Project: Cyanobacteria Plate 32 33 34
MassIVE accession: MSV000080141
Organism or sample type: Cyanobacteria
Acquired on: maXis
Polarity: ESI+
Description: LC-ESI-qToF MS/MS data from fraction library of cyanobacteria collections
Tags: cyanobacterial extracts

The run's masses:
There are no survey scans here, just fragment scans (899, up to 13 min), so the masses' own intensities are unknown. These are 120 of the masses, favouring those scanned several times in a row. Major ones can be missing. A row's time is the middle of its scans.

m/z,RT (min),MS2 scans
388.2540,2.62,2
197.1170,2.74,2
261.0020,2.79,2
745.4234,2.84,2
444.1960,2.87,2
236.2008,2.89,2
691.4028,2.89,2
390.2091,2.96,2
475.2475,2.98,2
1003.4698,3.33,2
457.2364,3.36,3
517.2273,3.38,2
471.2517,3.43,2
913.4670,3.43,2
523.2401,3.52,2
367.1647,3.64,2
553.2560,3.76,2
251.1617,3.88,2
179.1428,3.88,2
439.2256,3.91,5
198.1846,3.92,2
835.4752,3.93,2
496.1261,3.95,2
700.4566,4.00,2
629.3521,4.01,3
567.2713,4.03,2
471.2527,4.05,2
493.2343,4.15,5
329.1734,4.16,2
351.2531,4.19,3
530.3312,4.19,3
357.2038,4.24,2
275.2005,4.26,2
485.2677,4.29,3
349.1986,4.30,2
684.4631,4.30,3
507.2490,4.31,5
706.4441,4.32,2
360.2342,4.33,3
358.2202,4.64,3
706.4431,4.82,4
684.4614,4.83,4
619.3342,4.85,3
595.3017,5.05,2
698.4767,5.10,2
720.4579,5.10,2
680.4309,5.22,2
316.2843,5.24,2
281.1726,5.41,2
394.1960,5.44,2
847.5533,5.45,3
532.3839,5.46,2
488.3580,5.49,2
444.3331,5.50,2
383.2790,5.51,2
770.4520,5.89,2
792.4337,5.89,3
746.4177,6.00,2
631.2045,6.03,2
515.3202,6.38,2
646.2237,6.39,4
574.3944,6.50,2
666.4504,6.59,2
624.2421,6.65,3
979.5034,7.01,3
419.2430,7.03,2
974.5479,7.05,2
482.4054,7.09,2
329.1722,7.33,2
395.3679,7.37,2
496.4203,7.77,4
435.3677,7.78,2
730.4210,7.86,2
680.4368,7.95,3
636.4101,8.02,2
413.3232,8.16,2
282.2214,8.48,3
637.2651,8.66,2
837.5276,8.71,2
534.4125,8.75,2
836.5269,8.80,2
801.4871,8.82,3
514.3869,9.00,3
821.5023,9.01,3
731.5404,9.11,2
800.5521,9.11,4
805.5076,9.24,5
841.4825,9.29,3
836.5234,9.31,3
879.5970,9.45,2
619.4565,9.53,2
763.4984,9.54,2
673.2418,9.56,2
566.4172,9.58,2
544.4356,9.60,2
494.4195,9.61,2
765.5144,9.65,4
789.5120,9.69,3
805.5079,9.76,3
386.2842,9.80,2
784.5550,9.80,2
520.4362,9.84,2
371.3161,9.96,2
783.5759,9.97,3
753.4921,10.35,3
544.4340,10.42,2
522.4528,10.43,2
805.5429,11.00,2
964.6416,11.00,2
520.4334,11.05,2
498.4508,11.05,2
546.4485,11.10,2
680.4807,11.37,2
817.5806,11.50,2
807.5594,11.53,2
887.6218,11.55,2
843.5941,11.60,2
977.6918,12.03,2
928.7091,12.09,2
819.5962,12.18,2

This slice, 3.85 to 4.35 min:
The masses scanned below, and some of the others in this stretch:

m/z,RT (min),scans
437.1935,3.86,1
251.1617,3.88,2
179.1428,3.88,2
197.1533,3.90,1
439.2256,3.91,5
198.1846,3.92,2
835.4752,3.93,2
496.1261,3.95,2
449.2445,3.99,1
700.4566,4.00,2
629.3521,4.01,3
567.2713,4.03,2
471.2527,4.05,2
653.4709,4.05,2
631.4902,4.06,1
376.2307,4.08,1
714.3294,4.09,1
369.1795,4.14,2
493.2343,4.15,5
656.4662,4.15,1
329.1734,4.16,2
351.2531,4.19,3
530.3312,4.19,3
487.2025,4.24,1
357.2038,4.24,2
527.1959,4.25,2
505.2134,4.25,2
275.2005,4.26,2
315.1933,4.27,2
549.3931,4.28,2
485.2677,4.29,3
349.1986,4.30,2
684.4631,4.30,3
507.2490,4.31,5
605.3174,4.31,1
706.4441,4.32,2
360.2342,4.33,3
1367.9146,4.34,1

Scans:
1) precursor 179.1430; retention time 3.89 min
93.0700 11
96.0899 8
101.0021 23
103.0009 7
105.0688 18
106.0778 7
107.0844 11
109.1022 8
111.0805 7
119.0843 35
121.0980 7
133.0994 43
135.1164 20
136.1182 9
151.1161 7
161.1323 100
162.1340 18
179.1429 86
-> Composition C12H19O+; not identified further. This ion alone may not settle the call. Confidence 0.98.

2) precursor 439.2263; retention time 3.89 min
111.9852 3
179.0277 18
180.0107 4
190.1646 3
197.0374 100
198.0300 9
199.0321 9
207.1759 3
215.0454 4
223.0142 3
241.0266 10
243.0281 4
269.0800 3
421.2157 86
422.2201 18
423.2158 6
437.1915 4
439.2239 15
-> Mass differences fit H2O to 421.2157. Formula candidates: C22H35N2O5S+, score 0.31.

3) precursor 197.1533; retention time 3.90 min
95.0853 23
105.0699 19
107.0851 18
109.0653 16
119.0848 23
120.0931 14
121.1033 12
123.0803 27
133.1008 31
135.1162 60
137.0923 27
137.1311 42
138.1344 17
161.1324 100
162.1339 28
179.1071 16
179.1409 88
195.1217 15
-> Composition C12H21O2+; not identified further. Confidence 1.00.

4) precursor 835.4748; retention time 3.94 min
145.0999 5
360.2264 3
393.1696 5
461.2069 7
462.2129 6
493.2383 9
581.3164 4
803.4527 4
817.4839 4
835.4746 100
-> Likely formula C43H68N6O7S ([M+Na]+, ion C43H68N6NaO7S+). This ion alone may not settle the call. Confidence 0.75.

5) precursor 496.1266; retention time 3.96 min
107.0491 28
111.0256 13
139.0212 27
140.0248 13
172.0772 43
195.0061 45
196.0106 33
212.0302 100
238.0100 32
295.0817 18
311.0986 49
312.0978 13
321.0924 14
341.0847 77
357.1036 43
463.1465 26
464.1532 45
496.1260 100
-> No confident match or formula.

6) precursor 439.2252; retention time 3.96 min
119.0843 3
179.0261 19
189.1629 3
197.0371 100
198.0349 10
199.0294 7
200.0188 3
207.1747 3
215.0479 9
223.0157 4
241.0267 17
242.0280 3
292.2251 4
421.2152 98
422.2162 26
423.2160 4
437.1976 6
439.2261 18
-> Mass differences fit H2O to 421.2152. Formula candidates: C22H35N2O5S+, score 0.09.

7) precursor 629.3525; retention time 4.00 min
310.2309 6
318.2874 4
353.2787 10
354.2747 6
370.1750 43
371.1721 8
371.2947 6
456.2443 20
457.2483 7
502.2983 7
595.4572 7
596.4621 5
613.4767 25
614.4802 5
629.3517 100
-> Tentative composition C33H49N4O8+. This scan alone may not settle the call. Confidence 0.55.

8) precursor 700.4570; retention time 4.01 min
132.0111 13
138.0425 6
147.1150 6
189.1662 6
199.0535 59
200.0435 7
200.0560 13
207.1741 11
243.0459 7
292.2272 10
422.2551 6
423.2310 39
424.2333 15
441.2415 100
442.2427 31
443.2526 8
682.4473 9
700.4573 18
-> Formula candidates: C36H66N3O8S+, score 0.23.

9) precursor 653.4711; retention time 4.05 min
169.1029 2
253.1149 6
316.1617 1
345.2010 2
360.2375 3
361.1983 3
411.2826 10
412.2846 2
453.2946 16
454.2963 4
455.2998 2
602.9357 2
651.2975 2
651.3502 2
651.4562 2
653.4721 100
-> Likely formula C34H66N2O8 ([M+Na]+, ion C34H66N2NaO8+). This ion alone may not settle the call. Confidence 0.81.

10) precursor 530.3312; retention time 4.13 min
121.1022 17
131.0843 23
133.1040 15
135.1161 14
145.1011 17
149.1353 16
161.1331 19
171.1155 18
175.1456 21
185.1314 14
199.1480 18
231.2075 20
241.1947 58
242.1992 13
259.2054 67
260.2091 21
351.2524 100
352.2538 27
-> Likely formula C27H44O9 ([M+NH4]+, ion C27H48NO9+). Confidence 0.91.

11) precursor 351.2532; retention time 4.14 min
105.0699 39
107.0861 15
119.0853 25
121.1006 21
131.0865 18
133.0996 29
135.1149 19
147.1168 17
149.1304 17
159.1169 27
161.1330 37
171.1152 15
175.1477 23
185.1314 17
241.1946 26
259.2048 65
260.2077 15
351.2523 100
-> Assigned product ions: 259.2048 C18H27O+, 241.1946 C18H25+, 161.1330 C12H17+, 159.1169 C12H15+, 119.0853 C9H11+, 105.0699 C8H9+. Composition C21H35O4+; not identified further. Confidence 1.00.

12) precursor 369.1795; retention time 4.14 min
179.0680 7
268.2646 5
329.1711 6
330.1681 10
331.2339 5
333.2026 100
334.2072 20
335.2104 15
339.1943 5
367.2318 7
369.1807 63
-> Mass differences fit HCl to 333.2026. Formula candidates: C24H27ClF+, score 0.08.

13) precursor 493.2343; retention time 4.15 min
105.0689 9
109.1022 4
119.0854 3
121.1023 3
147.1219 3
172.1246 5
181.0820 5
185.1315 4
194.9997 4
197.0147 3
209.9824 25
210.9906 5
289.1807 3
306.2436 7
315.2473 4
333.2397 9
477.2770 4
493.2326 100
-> By mass alone: 119.0854 C9H11+, 109.1022 C8H13+.

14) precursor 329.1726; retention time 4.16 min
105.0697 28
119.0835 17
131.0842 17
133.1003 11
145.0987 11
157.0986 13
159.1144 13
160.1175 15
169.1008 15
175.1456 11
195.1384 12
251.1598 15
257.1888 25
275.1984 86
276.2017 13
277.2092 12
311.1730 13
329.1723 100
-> Fragments: 195.1384 C12H19O2+, 169.1008 C13H13+, 105.0697 C8H9+. Tentative composition C18H26NaO4+. Confidence 0.82.

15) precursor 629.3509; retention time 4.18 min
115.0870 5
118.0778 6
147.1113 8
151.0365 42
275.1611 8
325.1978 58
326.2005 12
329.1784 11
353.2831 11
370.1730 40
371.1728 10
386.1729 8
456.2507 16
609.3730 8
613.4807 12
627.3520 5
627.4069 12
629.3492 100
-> Tentative composition C33H49N4O8+. This scan alone may not settle the call. Confidence 0.74.

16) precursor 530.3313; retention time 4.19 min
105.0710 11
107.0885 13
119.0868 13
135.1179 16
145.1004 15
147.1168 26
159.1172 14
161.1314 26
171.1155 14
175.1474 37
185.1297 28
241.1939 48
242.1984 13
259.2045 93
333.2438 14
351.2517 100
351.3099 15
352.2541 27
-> Peaks explained: 351.2517 C21H35O4+, 259.2045 C18H27O+, 241.1939 C18H25+. Likely formula C27H44O9 ([M+NH4]+, ion C27H48NO9+). Confidence 0.91.

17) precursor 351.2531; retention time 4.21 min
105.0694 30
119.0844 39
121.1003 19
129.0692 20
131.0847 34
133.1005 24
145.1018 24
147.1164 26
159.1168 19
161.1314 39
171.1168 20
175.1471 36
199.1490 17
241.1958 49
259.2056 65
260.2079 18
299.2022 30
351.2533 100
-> Peaks explained: 259.2056 C18H27O+, 241.1958 C18H25+. Composition C21H35O4+; not identified further. Confidence 1.00.

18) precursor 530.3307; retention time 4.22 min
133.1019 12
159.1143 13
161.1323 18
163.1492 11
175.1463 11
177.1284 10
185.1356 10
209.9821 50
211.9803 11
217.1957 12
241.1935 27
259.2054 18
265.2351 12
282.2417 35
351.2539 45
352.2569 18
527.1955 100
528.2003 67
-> Composition C27H48NO9+; not identified further. This scan alone may not settle the call.

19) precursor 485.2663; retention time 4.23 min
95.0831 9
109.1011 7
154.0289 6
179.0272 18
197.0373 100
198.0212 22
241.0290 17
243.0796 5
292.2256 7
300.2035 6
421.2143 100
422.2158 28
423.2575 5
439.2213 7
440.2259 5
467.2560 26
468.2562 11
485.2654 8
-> Mass differences fit H2O to 467.2560. By mass alone: 109.1011 C8H13+.

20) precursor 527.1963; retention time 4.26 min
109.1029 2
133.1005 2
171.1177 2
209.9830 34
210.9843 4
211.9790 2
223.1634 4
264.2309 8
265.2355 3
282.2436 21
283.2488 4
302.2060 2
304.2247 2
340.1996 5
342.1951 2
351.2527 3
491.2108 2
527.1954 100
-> By mass alone: 171.1177 C13H15+, 133.1005 C10H13+.

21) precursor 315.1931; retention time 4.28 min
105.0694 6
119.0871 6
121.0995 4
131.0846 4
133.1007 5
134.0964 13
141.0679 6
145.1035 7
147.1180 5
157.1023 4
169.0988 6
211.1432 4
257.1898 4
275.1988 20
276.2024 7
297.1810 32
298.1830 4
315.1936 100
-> Likely formula C18H28O3 ([M+Na]+, ion C18H28NaO3+). Confidence 0.95.

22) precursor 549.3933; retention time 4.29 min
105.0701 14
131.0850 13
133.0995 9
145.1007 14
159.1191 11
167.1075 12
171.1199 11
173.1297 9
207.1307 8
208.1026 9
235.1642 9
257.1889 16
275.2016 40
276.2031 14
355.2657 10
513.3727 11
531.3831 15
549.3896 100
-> Possibly a dimer of the ion at 275.2016. Mass differences fit H2O to 531.3831, 2 H2O to 513.3727. Formula candidates: C28H57N2O6S+, score 0.54. If right, neutral C28H56N2O6S, [M+H]+. If C28H57N2O6S+: fragment formulas: 275.2016 C18H27O2+, 257.1889 C18H25O+.

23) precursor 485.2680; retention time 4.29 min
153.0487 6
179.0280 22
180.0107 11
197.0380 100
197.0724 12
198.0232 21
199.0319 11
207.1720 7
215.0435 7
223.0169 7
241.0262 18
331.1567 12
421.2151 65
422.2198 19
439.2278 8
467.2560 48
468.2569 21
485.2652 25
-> Mass differences fit H2O to 467.2560.

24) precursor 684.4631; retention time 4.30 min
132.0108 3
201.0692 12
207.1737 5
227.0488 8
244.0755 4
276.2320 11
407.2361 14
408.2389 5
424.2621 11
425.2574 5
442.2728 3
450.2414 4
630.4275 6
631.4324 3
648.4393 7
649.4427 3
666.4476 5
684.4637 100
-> Mass differences fit 2 H2O to 648.4393, 3 H2O to 630.4275.

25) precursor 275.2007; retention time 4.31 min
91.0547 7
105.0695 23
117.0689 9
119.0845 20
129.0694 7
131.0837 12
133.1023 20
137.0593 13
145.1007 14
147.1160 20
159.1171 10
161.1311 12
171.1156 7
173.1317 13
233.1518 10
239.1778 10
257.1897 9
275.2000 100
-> Comes out with scan 21, and the two masses fit one molecule, C18H28O3, as [M+Na]+ there and [M+H-H2O]+ here. So this ion is probably C18H27O2+.

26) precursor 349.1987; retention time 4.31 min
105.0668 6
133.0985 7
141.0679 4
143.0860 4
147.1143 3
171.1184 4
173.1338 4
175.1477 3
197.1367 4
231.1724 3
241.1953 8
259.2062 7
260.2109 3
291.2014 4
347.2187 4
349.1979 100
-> Tentative composition C18H30NaO5+. This ion alone may not settle the call. Confidence 0.58.

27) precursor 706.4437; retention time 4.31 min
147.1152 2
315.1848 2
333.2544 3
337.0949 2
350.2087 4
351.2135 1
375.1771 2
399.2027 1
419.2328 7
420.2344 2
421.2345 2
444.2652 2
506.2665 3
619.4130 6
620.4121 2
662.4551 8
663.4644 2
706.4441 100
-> Mass differences fit CO2 to 662.4551. Formula candidates: C37H66NNaO8P+, score 0.30.

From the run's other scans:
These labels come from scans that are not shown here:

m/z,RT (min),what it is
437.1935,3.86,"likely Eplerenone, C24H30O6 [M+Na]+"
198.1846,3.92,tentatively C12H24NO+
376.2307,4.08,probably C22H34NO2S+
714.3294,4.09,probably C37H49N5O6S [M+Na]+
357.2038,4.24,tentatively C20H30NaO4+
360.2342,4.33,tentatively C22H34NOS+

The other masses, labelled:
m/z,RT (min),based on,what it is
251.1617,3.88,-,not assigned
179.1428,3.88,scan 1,probably C12H19O+
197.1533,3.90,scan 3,C12H21O2+
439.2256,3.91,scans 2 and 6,not assigned
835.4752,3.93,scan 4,probably C43H68N6O7S [M+Na]+
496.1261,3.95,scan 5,not assigned
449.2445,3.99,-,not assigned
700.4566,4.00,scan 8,not assigned
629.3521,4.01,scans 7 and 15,tentatively C33H49N4O8+
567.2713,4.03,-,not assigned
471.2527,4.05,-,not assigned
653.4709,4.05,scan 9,probably C34H66N2O8 [M+Na]+
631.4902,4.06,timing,probably [M+H]+ of the molecule that gives 653.4709 (C34H66N2O8)
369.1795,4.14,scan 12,not assigned
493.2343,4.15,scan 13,not assigned
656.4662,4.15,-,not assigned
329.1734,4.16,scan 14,tentatively C18H26NaO4+
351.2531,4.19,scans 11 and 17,C21H35O4+
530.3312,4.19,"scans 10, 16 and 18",probably C27H44O9 [M+NH4]+
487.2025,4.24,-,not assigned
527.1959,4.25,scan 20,not assigned
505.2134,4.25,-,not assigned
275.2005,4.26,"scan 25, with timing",probably [M+H-H2O]+ of the molecule that gives 315.1933 (C18H28O3)
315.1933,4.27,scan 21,probably C18H28O3 [M+Na]+
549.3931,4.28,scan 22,not assigned
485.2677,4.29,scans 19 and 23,not assigned
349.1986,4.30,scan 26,tentatively C18H30NaO5+
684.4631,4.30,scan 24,not assigned
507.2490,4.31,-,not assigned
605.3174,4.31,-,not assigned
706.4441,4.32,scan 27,not assigned
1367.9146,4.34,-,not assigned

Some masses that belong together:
- At 4.05 min, 2 masses probably come from one molecule, C34H66N2O8: 653.4709 [M+Na]+ and 631.4902 [M+H]+.
- At 4.27 min, 2 masses probably come from one molecule, C18H28O3: 315.1933 [M+Na]+ and 275.2005 [M+H-H2O]+.